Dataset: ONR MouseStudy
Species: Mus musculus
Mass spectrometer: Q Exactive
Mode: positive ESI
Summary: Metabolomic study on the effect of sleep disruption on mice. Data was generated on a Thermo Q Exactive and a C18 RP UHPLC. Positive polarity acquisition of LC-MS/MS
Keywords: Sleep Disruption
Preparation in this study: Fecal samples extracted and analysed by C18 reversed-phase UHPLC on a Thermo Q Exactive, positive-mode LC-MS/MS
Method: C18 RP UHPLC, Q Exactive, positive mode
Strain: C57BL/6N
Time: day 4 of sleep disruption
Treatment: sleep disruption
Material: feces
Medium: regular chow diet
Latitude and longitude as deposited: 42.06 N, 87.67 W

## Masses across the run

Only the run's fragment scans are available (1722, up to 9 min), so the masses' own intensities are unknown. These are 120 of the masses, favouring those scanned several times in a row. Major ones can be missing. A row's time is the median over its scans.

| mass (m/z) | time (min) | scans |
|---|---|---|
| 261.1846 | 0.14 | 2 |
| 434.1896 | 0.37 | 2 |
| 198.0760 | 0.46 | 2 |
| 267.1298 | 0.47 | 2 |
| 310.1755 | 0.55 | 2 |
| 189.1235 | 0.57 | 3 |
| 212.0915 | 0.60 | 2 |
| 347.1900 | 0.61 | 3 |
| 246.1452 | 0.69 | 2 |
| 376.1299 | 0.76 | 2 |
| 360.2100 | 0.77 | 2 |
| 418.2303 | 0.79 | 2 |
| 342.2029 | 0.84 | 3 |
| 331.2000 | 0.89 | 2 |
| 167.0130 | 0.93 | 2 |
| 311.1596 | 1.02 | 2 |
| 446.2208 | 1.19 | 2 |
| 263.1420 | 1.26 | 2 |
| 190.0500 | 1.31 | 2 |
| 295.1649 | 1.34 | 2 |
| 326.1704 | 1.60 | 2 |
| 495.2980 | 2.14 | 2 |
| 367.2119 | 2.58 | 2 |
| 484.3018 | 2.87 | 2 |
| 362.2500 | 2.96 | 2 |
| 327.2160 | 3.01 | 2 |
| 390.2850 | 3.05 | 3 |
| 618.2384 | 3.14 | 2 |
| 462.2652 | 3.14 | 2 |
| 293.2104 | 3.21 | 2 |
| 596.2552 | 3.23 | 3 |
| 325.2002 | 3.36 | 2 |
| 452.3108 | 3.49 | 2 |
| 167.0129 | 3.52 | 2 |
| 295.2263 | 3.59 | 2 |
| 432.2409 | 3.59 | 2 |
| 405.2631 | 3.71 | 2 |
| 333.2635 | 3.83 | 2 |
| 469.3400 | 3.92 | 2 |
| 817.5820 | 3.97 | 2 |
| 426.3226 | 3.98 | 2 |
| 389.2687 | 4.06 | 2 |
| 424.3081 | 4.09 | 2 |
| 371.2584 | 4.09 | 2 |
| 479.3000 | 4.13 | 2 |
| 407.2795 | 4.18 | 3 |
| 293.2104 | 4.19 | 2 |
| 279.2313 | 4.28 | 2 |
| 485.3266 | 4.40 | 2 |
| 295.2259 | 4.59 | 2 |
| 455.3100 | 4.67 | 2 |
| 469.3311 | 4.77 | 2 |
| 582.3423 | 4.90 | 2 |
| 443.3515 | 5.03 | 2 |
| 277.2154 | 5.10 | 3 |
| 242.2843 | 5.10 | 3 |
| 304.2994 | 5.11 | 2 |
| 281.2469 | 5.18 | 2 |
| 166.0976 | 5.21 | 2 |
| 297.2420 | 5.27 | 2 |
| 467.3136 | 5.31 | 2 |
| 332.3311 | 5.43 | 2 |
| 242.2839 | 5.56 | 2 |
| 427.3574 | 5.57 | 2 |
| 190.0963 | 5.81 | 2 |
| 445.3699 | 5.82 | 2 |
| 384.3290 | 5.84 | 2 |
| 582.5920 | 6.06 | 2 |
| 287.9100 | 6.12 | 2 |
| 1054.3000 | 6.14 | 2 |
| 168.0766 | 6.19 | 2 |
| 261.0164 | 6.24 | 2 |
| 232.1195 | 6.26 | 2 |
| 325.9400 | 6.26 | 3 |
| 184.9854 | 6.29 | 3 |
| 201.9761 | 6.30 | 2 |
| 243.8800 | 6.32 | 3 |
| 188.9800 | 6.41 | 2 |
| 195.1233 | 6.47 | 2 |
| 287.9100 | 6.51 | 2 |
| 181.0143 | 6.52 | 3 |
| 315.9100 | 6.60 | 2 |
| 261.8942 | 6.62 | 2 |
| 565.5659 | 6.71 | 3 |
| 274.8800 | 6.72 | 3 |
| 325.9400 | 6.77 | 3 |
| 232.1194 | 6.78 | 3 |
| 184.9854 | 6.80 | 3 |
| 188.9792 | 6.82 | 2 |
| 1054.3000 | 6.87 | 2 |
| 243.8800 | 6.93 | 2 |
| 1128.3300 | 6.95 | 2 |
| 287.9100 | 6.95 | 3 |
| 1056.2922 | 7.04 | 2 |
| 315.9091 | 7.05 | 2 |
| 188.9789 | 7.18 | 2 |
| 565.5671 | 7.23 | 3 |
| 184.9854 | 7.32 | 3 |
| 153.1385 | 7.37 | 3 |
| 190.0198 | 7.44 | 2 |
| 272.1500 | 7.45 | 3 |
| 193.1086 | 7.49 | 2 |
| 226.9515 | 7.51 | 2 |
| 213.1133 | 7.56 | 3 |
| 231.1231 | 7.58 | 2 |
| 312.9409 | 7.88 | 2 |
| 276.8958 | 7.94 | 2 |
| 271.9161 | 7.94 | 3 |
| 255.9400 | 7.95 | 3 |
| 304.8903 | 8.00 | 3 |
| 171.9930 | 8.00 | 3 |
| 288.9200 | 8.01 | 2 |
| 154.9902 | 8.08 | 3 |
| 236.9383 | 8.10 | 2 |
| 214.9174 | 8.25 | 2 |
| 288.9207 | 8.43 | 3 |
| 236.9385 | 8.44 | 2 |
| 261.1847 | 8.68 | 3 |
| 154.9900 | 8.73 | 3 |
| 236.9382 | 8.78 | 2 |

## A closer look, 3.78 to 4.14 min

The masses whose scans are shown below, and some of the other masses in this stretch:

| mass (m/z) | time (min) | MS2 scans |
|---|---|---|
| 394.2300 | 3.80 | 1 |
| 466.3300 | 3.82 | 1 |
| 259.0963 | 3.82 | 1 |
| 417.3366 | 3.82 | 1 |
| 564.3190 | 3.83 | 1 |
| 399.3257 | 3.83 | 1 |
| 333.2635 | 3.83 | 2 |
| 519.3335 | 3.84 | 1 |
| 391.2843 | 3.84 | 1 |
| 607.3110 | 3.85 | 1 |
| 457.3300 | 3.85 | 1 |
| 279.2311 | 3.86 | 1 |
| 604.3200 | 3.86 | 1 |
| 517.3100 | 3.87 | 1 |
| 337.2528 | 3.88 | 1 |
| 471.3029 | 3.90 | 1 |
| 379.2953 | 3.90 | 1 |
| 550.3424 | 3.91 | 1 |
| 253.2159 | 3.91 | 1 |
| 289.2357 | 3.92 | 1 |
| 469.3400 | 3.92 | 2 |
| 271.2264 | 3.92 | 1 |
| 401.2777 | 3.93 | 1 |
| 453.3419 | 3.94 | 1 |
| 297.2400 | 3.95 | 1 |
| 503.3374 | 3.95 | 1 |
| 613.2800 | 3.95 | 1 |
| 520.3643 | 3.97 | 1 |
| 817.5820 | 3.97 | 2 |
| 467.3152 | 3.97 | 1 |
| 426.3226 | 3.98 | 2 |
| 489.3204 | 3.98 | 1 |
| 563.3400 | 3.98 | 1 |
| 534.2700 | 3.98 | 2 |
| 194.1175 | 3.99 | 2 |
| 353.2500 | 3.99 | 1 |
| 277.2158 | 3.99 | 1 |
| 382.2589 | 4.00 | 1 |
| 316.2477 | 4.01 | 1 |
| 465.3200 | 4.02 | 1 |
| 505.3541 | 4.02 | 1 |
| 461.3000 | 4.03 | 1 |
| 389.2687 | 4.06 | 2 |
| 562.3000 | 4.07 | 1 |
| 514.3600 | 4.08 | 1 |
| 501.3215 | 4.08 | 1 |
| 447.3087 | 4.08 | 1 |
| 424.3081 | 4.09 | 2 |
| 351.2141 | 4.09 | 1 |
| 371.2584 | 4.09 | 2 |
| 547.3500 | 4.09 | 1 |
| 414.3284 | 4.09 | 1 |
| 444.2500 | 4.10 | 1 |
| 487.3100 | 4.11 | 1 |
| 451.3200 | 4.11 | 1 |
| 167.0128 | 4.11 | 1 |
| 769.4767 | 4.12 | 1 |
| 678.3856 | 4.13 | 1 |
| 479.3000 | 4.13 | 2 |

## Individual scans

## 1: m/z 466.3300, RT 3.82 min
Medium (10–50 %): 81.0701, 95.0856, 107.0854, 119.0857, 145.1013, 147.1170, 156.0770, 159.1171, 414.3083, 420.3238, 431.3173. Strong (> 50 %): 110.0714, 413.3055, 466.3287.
Tentative composition C25H44N3O5+.
Possible structures for C25H43N3O5 [M+H]+ (probability): O=C(O)CCCCCCCCCCCCCCCCCC(=O)NC(Cc1cnc[nH]1)C(=O)O (in silico), p=0.10; none of these, p=0.90
Assigned peaks: m/z 466.3287 C25H44N3O5+ precursor; m/z 431.3173 C25H41N3O3+•; m/z 420.3238 C24H42N3O3+ (CH2O2 lost); m/z 413.3055 C25H39N3O2+•; m/z 159.1171 C12H15+; m/z 156.0770 C6H10N3O2+; m/z 147.1170 C11H15+; m/z 145.1013 C11H13+; m/z 119.0857 C9H11+; m/z 110.0714 C5H8N3+; m/z 107.0854 C8H11+; m/z 95.0856 C7H11+; m/z 81.0701 C6H9+

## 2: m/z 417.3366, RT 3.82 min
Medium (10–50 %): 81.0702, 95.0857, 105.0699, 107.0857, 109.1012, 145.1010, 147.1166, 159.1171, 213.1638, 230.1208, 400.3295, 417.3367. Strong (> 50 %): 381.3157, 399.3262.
Likely formula C27H48O5 ([M+H-2H2O]+, ion C27H45O3+). Class: Steroids and steroid derivatives.
Possible structures (probability): 5beta-Bufol, CC(CCCC(C)(O)CO)C1CCC2C3C(O)CC4CC(O)CCC4(C)C3CC(O)C12C as [M+H-2H2O]+, p=0.10; Secalciferol, C=C1CCC(O)CC1=CC=C1CCCC2(C)C1CCC2C(C)CCC(O)C(C)(C)O as [M+H]+, p=0.07; 5b-Cholestane-3a,7a,12a,24,25-pentol, CC(CCC(O)C(C)(C)O)C1CCC2C3C(O)CC4CC(O)CCC4(C)C3CC(O)C12C as [M+H-2H2O]+, p=0.06; CC(CO)CC(O)CC(C)C1CCC2C3C(O)CC4CC(O)CCC4(C)C3CC(O)C12C as [M+H-2H2O]+, p=0.04; none of these, p=0.73
Assigned peaks: m/z 417.3367 C27H45O3+ precursor; m/z 399.3262 C27H43O2+ (H2O lost); m/z 381.3157 C27H41O+ (2 H2O lost); m/z 213.1638 C16H21+; m/z 159.1171 C12H15+; m/z 147.1166 C11H15+; m/z 145.1010 C11H13+; m/z 109.1012 C8H13+; m/z 107.0857 C8H11+; m/z 105.0699 C8H9+; m/z 95.0857 C7H11+; m/z 81.0702 C6H9+

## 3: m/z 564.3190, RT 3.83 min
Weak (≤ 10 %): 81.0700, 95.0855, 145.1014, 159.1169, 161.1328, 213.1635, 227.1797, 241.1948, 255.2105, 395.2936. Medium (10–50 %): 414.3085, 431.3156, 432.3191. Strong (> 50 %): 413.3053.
Likely formula C27H46O9S ([M+NH4]+, ion C27H50NO9S+).

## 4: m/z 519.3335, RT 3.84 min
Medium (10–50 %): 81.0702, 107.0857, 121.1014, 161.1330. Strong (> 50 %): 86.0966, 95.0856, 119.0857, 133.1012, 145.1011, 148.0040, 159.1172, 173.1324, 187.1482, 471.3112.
By mass alone: 173.1324 C13H17+, 161.1330 C12H17+, 159.1172 C12H15+, 145.1011 C11H13+, 133.1012 C10H13+, 121.1014 C9H13+, 119.0857 C9H11+, 107.0857 C8H11+, 95.0856 C7H11+, 86.0966 C5H12N+, 81.0702 C6H9+. Candidate ion formulas, none certain: C31H43N4O3+ 0.18.

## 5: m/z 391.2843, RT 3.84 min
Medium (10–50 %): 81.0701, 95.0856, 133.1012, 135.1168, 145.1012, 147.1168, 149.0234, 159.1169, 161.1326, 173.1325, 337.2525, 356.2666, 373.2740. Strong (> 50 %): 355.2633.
Likely formula C24H40O5 ([M+H-H2O]+, ion C24H39O4+).
Possible structures (probability): 3alpha,12alpha-Dihydroxy-5beta-chol-8-en-24-oic Acid, CC(CCC(=O)O)C1CCC2C3=C(CC(O)C21C)C1(C)CCC(O)CC1CC3 as [M+H]+, p=0.16; cholic acid, CC(CCC(=O)O)C1CCC2C3C(O)CC4CC(O)CCC4(C)C3CC(O)C12C as [M+H-H2O]+, p=0.10; avicholic acid, CC(CCC(=O)O)C1C(O)CC2C3C(O)CC4CC(O)CCC4(C)C3CCC21C as [M+H-H2O]+, p=0.03; none of these, p=0.71
Assigned peaks: m/z 373.2740 C24H37O3+ (H2O lost); m/z 355.2633 C24H35O2+ (2 H2O lost); m/z 337.2525 C24H33O+ (3 H2O lost); m/z 173.1325 C13H17+; m/z 161.1326 C12H17+; m/z 159.1169 C12H15+; m/z 149.0234 C8H5O3+; m/z 147.1168 C11H15+; m/z 145.1012 C11H13+; m/z 135.1168 C10H15+; m/z 133.1012 C10H13+; m/z 95.0856 C7H11+; m/z 81.0701 C6H9+

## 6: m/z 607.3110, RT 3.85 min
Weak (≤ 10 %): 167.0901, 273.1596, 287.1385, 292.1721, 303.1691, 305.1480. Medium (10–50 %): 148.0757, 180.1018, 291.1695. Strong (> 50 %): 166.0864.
Tentative composition C33H43N4O7+. Class: Tetrapyrroles and derivatives.
Assigned peaks: m/z 303.1691 C17H23N2O3+; m/z 291.1695 C16H23N2O3+; m/z 273.1596 C16H21N2O2+; m/z 180.1018 C10H14NO2+; m/z 166.0864 C9H12NO2+; m/z 148.0757 C9H10NO+

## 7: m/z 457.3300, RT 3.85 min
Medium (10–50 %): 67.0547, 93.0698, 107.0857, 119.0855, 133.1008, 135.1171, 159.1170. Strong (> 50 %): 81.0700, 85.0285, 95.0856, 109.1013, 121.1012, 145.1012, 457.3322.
By mass alone: 159.1170 C12H15+, 145.1012 C11H13+, 135.1171 C10H15+, 133.1008 C10H13+, 121.1012 C9H13+, 119.0855 C9H11+, 109.1013 C8H13+, 107.0857 C8H11+, 95.0856 C7H11+, 93.0698 C7H9+, 85.0285 C4H5O2+, 81.0700 C6H9+, 67.0547 C5H7+.

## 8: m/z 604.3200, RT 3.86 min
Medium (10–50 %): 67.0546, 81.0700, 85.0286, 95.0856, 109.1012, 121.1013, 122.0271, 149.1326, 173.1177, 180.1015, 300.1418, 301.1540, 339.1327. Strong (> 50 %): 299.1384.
By mass alone: 149.1326 C11H17+, 121.1013 C9H13+, 109.1012 C8H13+, 95.0856 C7H11+, 85.0286 C4H5O2+, 81.0700 C6H9+, 67.0546 C5H7+.

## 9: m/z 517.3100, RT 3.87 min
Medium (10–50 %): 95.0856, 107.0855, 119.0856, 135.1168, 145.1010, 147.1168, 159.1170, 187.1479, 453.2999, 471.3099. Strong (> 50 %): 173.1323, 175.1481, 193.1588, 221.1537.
By mass alone: 159.1170 C12H15+, 147.1168 C11H15+, 145.1010 C11H13+, 135.1168 C10H15+, 119.0856 C9H11+, 107.0855 C8H11+, 95.0856 C7H11+.

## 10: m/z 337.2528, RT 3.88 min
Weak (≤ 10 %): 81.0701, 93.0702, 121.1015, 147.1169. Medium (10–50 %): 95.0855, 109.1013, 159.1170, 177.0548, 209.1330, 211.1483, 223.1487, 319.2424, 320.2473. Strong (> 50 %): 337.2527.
Tentative composition C24H33O+.
Assigned peaks: m/z 337.2527 C24H33O+ precursor; m/z 319.2424 C24H31+ (H2O lost); m/z 223.1487 C17H19+; m/z 211.1483 C16H19+; m/z 209.1330 C16H17+; m/z 159.1170 C12H15+; m/z 147.1169 C11H15+; m/z 121.1015 C9H13+; m/z 109.1013 C8H13+; m/z 95.0855 C7H11+; m/z 93.0702 C7H9+; m/z 81.0701 C6H9+

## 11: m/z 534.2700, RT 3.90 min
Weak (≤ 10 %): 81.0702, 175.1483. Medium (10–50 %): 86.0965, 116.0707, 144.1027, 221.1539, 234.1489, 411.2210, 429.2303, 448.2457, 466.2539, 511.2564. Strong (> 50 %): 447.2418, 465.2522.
By mass alone: 144.1027 C7H14NO2+, 116.0707 C5H10NO2+, 86.0965 C5H12N+, 81.0702 C6H9+. Candidate ion formulas, none certain: C28H40NO9+ 0.26.

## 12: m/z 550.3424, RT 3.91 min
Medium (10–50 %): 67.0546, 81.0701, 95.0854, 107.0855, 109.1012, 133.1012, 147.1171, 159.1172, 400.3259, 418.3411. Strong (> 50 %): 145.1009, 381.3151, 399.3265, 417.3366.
The ion is C27H52NO8S+.
Assigned peaks: m/z 400.3259 C23H46NO2S+; m/z 399.3265 C24H47O2S+; m/z 159.1172 C12H15+; m/z 147.1171 C11H15+; m/z 145.1009 C11H13+; m/z 133.1012 C10H13+; m/z 109.1012 C8H13+; m/z 107.0855 C8H11+; m/z 95.0854 C7H11+; m/z 81.0701 C6H9+; m/z 67.0546 C5H7+

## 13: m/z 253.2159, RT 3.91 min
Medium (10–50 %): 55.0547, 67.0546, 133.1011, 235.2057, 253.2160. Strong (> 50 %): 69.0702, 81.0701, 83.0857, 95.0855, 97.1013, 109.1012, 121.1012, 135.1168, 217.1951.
The ion is C16H29O2+.
Assigned peaks: m/z 253.2160 C16H29O2+ precursor; m/z 235.2057 C16H27O+ (H2O lost); m/z 217.1951 C16H25+ (2 H2O lost); m/z 135.1168 C10H15+; m/z 133.1011 C10H13+; m/z 121.1012 C9H13+; m/z 109.1012 C8H13+; m/z 97.1013 C7H13+; m/z 95.0855 C7H11+; m/z 83.0857 C6H11+; m/z 81.0701 C6H9+; m/z 69.0702 C5H9+; m/z 67.0546 C5H7+; m/z 55.0547 C4H7+

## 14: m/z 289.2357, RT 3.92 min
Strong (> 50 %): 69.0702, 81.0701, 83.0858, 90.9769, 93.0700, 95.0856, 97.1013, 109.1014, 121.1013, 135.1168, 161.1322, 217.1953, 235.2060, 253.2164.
Likely formula C16H32O4 ([M+H]+, ion C16H33O4+).
Possible structures for C16H32O4 [M+H]+ (probability): 10,16-dihydroxyhexadecanoic acid, O=C(O)CCCCCCCCC(O)CCCCCCO, p=0.13; 9,16-dihydroxy-palmitic acid, O=C(O)CCCCCCCC(O)CCCCCCCO, p=0.05; 11,16-dihydroxyhexadecanoic acid, O=C(O)CCCCCCCCCC(O)CCCCCO, p=0.03; none of these, p=0.79
Assigned peaks: m/z 253.2164 C16H29O2+ (2 H2O lost); m/z 235.2060 C16H27O+ (3 H2O lost); m/z 217.1953 C16H25+; m/z 135.1168 C10H15+; m/z 121.1013 C9H13+; m/z 109.1014 C8H13+; m/z 97.1013 C7H13+; m/z 95.0856 C7H11+; m/z 93.0700 C7H9+; m/z 83.0858 C6H11+; m/z 81.0701 C6H9+; m/z 69.0702 C5H9+

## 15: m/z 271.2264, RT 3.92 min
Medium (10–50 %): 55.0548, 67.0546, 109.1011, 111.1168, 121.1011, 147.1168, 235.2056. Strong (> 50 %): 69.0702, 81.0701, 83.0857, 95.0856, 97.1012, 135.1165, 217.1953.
Comes out with scan 14, and together they fit one molecule, C16H32O4, as [M+H]+ there and [M+H-H2O]+ here. So this ion is probably C16H31O3+.
Assigned peaks: m/z 235.2056 C16H27O+ (2 H2O lost); m/z 217.1953 C16H25+ (3 H2O lost); m/z 147.1168 C11H15+; m/z 135.1165 C10H15+; m/z 121.1011 C9H13+; m/z 111.1168 C8H15+; m/z 109.1011 C8H13+; m/z 97.1012 C7H13+; m/z 95.0856 C7H11+; m/z 83.0857 C6H11+; m/z 81.0701 C6H9+; m/z 69.0702 C5H9+; m/z 67.0546 C5H7+; m/z 55.0548 C4H7+

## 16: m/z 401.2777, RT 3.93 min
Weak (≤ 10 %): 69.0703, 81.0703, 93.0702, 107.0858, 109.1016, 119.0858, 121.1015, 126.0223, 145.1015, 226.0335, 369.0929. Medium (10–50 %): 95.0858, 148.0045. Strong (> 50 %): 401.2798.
Likely formula C22H38N2O3 ([M+Na]+, ion C22H38N2NaO3+). This ion alone may not settle the call.
Assigned peaks: m/z 401.2798 C22H38N2NaO3+ precursor; m/z 145.1015 C11H13+; m/z 121.1015 C9H13+; m/z 119.0858 C9H11+; m/z 109.1016 C8H13+; m/z 107.0858 C8H11+; m/z 95.0858 C7H11+; m/z 93.0702 C7H9+; m/z 81.0703 C6H9+; m/z 69.0703 C5H9+

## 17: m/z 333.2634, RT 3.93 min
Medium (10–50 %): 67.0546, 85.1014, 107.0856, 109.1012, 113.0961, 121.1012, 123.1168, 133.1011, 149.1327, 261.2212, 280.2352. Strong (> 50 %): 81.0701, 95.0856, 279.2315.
Likely formula C18H36O5 ([M+H]+, ion C18H37O5+).
Possible structures for C18H36O5 [M+H]+ (probability): CCCCCC(O)C(O)CC(O)CCCCCCCCC(=O)O (in silico), p=0.05; 9,10,13-trihydroxystearic acid, CCCCCC(O)CCC(O)C(O)CCCCCCCC(=O)O, p=0.04; 9,12,13-trihydroxyoctadecanoic acid, CCCCCC(O)C(O)CCC(O)CCCCCCCC(=O)O (in silico), p=0.03; none of these, p=0.88
Assigned peaks: m/z 279.2315 C18H31O2+ (3 H2O lost); m/z 261.2212 C18H29O+; m/z 149.1327 C11H17+; m/z 133.1011 C10H13+; m/z 123.1168 C9H15+; m/z 121.1012 C9H13+; m/z 113.0961 C7H13O+; m/z 109.1012 C8H13+; m/z 107.0856 C8H11+; m/z 95.0856 C7H11+; m/z 85.1014 C6H13+; m/z 81.0701 C6H9+; m/z 67.0546 C5H7+

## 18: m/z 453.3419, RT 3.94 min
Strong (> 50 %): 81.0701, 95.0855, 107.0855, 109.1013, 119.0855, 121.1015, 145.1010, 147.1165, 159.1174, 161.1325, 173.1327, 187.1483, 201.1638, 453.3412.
By mass alone: 173.1327 C13H17+, 161.1325 C12H17+, 159.1174 C12H15+, 147.1165 C11H15+, 145.1010 C11H13+, 121.1015 C9H13+, 119.0855 C9H11+, 109.1013 C8H13+, 107.0855 C8H11+, 95.0855 C7H11+, 81.0701 C6H9+. Candidate ion formulas, none certain: C23H49O8+ 0.29.

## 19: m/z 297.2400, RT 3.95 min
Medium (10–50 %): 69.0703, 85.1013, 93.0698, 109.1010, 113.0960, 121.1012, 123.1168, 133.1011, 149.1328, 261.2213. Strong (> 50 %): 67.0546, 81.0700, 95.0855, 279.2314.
Tentative composition C18H33O3+. This scan alone may not settle the call.
Assigned peaks: m/z 279.2314 C18H31O2+ (H2O lost); m/z 261.2213 C18H29O+ (2 H2O lost); m/z 149.1328 C11H17+; m/z 133.1011 C10H13+; m/z 123.1168 C9H15+; m/z 121.1012 C9H13+; m/z 113.0960 C7H13O+; m/z 109.1010 C8H13+; m/z 95.0855 C7H11+; m/z 93.0698 C7H9+; m/z 85.1013 C6H13+; m/z 81.0700 C6H9+; m/z 69.0703 C5H9+; m/z 67.0546 C5H7+

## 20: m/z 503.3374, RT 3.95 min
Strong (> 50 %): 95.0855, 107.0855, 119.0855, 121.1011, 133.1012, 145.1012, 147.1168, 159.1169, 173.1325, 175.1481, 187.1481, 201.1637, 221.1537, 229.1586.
Formula C30H46O6, ion [M+H]+. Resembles ilexgeninA (CC1CCC2(C(=O)O)CCC3(C)C(=CCC4C5(C)CCC(O)C(C)(C(=O)O)C5CCC43C)C2C1(C)O) but not peak for peak; possibly an isomer.
Assigned peaks: m/z 221.1537 C14H21O2+; m/z 201.1637 C15H21+; m/z 187.1481 C14H19+; m/z 175.1481 C13H19+; m/z 173.1325 C13H17+; m/z 159.1169 C12H15+; m/z 147.1168 C11H15+; m/z 145.1012 C11H13+; m/z 133.1012 C10H13+; m/z 121.1011 C9H13+; m/z 119.0855 C9H11+; m/z 107.0855 C8H11+; m/z 95.0855 C7H11+

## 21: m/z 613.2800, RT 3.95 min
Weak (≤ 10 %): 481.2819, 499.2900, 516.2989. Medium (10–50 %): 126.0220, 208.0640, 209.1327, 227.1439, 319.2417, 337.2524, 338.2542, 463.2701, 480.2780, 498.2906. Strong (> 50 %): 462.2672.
Tentatively 3-Sulfocholyltaurine, CC(CCC(=O)NCCS(=O)(=O)O)C1CCC2C3C(O)CC4CC(OS(=O)(=O)O)CCC4(C)C3CC(O)C12C or a related isomer (C26H45NO10S2, [M+NH4]+).
Possible structures for C26H45NO10S2 [M+NH4]+ (probability): 3-Sulfocholyltaurine, CC(CCC(=O)NCCS(=O)(=O)O)C1CCC2C3C(O)CC4CC(OS(=O)(=O)O)CCC4(C)C3CC(O)C12C, p=0.28; CC(CCC(=O)NCCS(=O)(=O)O)C1CCC2C3C(OS(=O)(=O)O)CC4CC(O)CCC4(C)C3CC(O)C12C, p=0.14; CC(CCC(=O)NCCS(=O)(=O)O)C1CCC2C3C(O)CC4CC(O)CCC4(C)C3CC(OS(=O)(=O)O)C12C (in silico), p=0.03; none of these, p=0.55
Assigned peaks: m/z 516.2989 C26H46NO7S+ (H3NO3S lost); m/z 498.2906 C23H48NO6S2+; m/z 462.2672 C22H40NO9+; m/z 227.1439 C16H19O+; m/z 208.0640 C7H14NO4S+; m/z 126.0220 C2H8NO3S+

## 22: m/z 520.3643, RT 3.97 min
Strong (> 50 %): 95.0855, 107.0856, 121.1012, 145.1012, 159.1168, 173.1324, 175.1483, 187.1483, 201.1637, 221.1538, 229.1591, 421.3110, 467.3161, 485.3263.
Elutes with scan 20, and together they fit one molecule, C30H46O6, as [M+H]+ there and [M+NH4]+ here. So this ion is probably C30H50NO6+.
Possible structures for C30H46O6 [M+NH4]+ (probability): ilexgeninA, CC1CCC2(C(=O)O)CCC3(C)C(=CCC4C5(C)CCC(O)C(C)(C(=O)O)C5CCC43C)C2C1(C)O, p=0.11; 1-Hydroxy-2-oxopomolic acid, CC1CCC2(C(=O)O)CCC3(C)C(=CCC4C5(C)C(O)C(=O)C(O)C(C)(C)C5CCC43C)C2C1(C)O, p=0.07; none of these, p=0.82
Assigned peaks: m/z 485.3263 C30H45O5+ (H2O + NH3 lost); m/z 467.3161 C30H43O4+ (2 H2O + NH3 lost); m/z 421.3110 C29H41O2+; m/z 229.1591 C16H21O+; m/z 221.1538 C14H21O2+; m/z 201.1637 C15H21+; m/z 187.1483 C14H19+; m/z 175.1483 C13H19+; m/z 173.1324 C13H17+; m/z 159.1168 C12H15+; m/z 145.1012 C11H13+; m/z 121.1012 C9H13+; m/z 107.0856 C8H11+; m/z 95.0855 C7H11+

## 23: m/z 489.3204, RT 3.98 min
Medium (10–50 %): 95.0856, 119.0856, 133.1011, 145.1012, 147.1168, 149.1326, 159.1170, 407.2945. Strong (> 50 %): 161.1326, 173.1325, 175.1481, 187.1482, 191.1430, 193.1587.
Likely formula C29H44O6 ([M+H]+, ion C29H45O6+).
Possible structures for C29H44O6 [M+H]+ (probability): CC1(C)CCC2(C(=O)O)CCC3=C(CCC4C3(C)CCC3C4(C)CC(O)C(O)C3(C)C(=O)O)C2C1, p=0.16; none of these, p=0.84
Assigned peaks: m/z 407.2945 C28H39O2+; m/z 193.1587 C13H21O+; m/z 191.1430 C13H19O+; m/z 187.1482 C14H19+; m/z 175.1481 C13H19+; m/z 173.1325 C13H17+; m/z 161.1326 C12H17+; m/z 159.1170 C12H15+; m/z 149.1326 C11H17+; m/z 147.1168 C11H15+; m/z 145.1012 C11H13+; m/z 133.1011 C10H13+; m/z 119.0856 C9H11+; m/z 95.0856 C7H11+

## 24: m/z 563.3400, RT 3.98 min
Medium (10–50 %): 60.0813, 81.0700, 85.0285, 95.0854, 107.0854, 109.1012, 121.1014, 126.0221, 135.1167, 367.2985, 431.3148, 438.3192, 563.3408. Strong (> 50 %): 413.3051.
Tentative composition C27H51N2O8S+. This scan alone may not settle the call.
Possible structures for C27H50N2O8S [M+H]+ (probability): C[N+](C)(C)CC(CC(=O)[O-])OC(=O)CCCCCCCC=CCCCCCCCC(=O)NCCS(=O)(=O)O (in silico), p=0.12; none of these, p=0.88
Assigned peaks: m/z 563.3408 C27H51N2O8S+ precursor; m/z 431.3148 C22H43N2O6+; m/z 135.1167 C10H15+; m/z 126.0221 C2H8NO3S+; m/z 121.1014 C9H13+; m/z 109.1012 C8H13+; m/z 107.0854 C8H11+; m/z 95.0854 C7H11+; m/z 85.0285 C4H5O2+; m/z 81.0700 C6H9+; m/z 60.0813 C3H10N+

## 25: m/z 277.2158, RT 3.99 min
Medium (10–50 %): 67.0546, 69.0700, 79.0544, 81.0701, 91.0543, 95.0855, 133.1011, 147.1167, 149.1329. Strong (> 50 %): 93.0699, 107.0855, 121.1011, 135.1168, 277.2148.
[M+H-H2O]+ of FA 18:3;O, C18H30O3; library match, given at the level the spectrum supports.
Assigned peaks: m/z 277.2148 C18H29O2+ precursor; m/z 149.1329 C11H17+; m/z 147.1167 C11H15+; m/z 135.1168 C10H15+; m/z 133.1011 C10H13+; m/z 121.1011 C9H13+; m/z 107.0855 C8H11+; m/z 95.0855 C7H11+; m/z 93.0699 C7H9+; m/z 91.0543 C7H7+; m/z 81.0701 C6H9+; m/z 79.0544 C6H7+; m/z 69.0700 C5H9+; m/z 67.0546 C5H7+

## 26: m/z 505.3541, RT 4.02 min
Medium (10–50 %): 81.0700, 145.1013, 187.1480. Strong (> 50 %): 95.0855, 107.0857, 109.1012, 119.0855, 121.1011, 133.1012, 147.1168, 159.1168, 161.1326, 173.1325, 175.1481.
Likely formula C30H48O6 ([M+H]+, ion C30H49O6+). This scan alone may not settle the call.
Assigned peaks: m/z 187.1480 C14H19+; m/z 175.1481 C13H19+; m/z 173.1325 C13H17+; m/z 161.1326 C12H17+; m/z 159.1168 C12H15+; m/z 147.1168 C11H15+; m/z 145.1013 C11H13+; m/z 133.1012 C10H13+; m/z 121.1011 C9H13+; m/z 119.0855 C9H11+; m/z 109.1012 C8H13+; m/z 107.0857 C8H11+; m/z 95.0855 C7H11+; m/z 81.0700 C6H9+

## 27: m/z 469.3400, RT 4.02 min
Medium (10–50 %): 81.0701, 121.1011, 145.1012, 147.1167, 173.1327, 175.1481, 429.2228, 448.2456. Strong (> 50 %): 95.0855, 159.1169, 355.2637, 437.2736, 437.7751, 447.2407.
By mass alone: 173.1327 C13H17+, 159.1169 C12H15+, 147.1167 C11H15+, 145.1012 C11H13+, 121.1011 C9H13+, 95.0855 C7H11+, 81.0701 C6H9+.

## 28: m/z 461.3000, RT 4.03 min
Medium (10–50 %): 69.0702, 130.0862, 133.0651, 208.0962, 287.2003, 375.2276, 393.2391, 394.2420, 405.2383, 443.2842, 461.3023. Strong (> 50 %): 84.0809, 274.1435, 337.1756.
Likely formula C26H40N2O5 ([M+H]+, ion C26H41N2O5+).
Assigned peaks: m/z 461.3023 C26H41N2O5+ precursor; m/z 405.2383 C22H33N2O5+ (C4H8 lost); m/z 393.2391 C21H33N2O5+ (C5H8 lost); m/z 375.2276 C21H31N2O4+ (C5H10O lost); m/z 337.1756 C17H25N2O5+; m/z 287.2003 C19H27O2+; m/z 274.1435 C16H20NO3+; m/z 208.0962 C11H14NO3+; m/z 133.0651 C9H9O+; m/z 130.0862 C6H12NO2+; m/z 84.0809 C5H10N+; m/z 69.0702 C5H9+

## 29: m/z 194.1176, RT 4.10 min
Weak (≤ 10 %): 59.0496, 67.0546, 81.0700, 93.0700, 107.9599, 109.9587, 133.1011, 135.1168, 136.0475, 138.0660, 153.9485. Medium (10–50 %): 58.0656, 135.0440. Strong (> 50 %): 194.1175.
Likely formula C11H15NO2 ([M+H]+, ion C11H16NO2+).
Assigned peaks: m/z 194.1175 C11H16NO2+ precursor; m/z 135.1168 C10H15+ (CHNO2 lost); m/z 135.0440 C8H7O2+ (C3H9N lost); m/z 133.1011 C10H13+ (CH3NO2 lost); m/z 93.0700 C7H9+; m/z 81.0700 C6H9+; m/z 67.0546 C5H7+; m/z 59.0496 C3H7O+; m/z 58.0656 C3H8N+

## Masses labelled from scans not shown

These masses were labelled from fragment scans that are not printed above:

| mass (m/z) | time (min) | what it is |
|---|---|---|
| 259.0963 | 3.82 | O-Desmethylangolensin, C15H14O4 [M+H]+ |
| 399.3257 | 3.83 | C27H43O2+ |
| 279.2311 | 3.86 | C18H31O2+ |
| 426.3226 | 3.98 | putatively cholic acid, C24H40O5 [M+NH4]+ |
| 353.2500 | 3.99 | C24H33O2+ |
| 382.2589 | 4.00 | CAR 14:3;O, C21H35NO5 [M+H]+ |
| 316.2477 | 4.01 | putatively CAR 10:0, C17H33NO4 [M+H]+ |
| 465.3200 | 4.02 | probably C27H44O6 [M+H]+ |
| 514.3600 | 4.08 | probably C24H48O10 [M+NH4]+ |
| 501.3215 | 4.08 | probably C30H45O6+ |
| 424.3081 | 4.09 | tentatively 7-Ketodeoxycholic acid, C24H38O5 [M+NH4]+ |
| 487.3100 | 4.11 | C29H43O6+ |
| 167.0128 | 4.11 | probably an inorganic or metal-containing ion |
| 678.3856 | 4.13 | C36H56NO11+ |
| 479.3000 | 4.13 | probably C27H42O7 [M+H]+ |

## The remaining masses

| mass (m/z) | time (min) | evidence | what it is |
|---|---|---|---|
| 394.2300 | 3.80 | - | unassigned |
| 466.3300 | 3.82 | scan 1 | tentatively C25H44N3O5+ |
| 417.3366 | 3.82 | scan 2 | probably C27H48O5 [M+H-2H2O]+ |
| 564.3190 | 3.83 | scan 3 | probably C27H46O9S [M+NH4]+ |
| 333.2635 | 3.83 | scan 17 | probably C18H36O5 [M+H]+ |
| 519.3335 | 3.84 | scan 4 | unassigned |
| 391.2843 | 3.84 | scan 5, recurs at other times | probably C24H40O5 [M+H-H2O]+ (perhaps background, or a peak's tail) |
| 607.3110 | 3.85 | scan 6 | tentatively C33H43N4O7+ |
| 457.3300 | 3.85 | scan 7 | unassigned |
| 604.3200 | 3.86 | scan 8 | unassigned |
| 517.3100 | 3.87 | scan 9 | unassigned |
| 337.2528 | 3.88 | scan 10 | tentatively C24H33O+ |
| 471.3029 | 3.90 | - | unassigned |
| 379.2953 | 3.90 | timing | probably [M+H]+ of the molecule that gives 401.2777 (C22H38N2O3) |
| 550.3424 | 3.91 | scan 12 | C27H52NO8S+ |
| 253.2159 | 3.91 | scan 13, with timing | probably [M+H-2H2O]+ of the molecule that gives 289.2357 (C16H32O4) |
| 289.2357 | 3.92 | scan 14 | probably C16H32O4 [M+H]+ |
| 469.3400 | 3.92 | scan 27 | unassigned |
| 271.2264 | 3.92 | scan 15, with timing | probably [M+H-H2O]+ of the molecule that gives 289.2357 (C16H32O4) |
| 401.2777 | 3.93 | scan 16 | probably C22H38N2O3 [M+Na]+ |
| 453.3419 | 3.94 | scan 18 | unassigned |
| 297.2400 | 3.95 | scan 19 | tentatively C18H33O3+ |
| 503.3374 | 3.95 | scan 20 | tentatively ilexgeninA or an isomer, C30H46O6 [M+H]+ |
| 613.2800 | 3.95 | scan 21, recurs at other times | tentatively 3-Sulfocholyltaurine or an isomer, C26H45NO10S2 [M+NH4]+ (perhaps background, or a peak's tail) |
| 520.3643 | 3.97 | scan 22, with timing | probably [M+NH4]+ of the molecule that gives 503.3374 (tentatively ilexgeninA or an isomer) |
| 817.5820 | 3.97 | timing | probably [2M+H]+ of the molecule that gives 426.3226 (putatively cholic acid) |
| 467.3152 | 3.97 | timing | probably [M+H-2H2O]+ of the molecule that gives 503.3374 (tentatively ilexgeninA or an isomer) |
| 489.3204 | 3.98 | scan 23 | probably C29H44O6 [M+H]+ |
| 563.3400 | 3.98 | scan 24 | tentatively C27H51N2O8S+ |
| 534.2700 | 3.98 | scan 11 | unassigned |
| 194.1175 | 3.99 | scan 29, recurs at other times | probably C11H15NO2 [M+H]+ (perhaps background, or a peak's tail) |
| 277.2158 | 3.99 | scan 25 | putatively FA 18:3;O, C18H30O3 [M+H-H2O]+ |
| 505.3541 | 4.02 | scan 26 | probably C30H48O6 [M+H]+ |
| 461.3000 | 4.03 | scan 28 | probably C26H40N2O5 [M+H]+ |
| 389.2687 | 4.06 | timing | probably [M+H-H2O]+ of the molecule that gives 424.3081 (tentatively 7-Ketodeoxycholic acid) |
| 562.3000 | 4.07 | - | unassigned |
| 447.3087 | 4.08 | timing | probably [M+H-H2O]+ of the molecule that gives 465.3200 (C27H44O6) |
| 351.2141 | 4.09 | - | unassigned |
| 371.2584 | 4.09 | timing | probably [M+H-2H2O]+ of the molecule that gives 424.3081 (tentatively 7-Ketodeoxycholic acid) |
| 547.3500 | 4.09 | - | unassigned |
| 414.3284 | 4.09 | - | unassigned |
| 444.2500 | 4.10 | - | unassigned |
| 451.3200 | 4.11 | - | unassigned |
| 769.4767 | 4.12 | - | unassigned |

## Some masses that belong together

- At 3.92 min, 3 masses probably come from one molecule, C16H32O4: 289.2357 [M+H]+, 271.2264 [M+H-H2O]+ and 253.2159 [M+H-2H2O]+.
- At 3.93 min, 2 masses probably come from one molecule, C22H38N2O3: 401.2777 [M+Na]+ and 379.2953 [M+H]+.
- At 3.95 min, 3 masses probably come from one molecule, tentatively ilexgeninA or an isomer (C30H46O6): 503.3374 [M+H]+, 520.3643 [M+NH4]+ and 467.3152 [M+H-2H2O]+.
- At 3.98 min, 2 masses probably come from one molecule, putatively cholic acid (C24H40O5): 426.3226 [M+NH4]+ and 817.5820 [2M+H]+.
- At 4.02 min, 2 masses probably come from one molecule, C27H44O6: 465.3200 [M+H]+ and 447.3087 [M+H-H2O]+.
- At 4.09 min, 3 masses probably come from one molecule, tentatively 7-Ketodeoxycholic acid (C24H38O5): 424.3081 [M+NH4]+, 389.2687 [M+H-H2O]+ and 371.2584 [M+H-2H2O]+.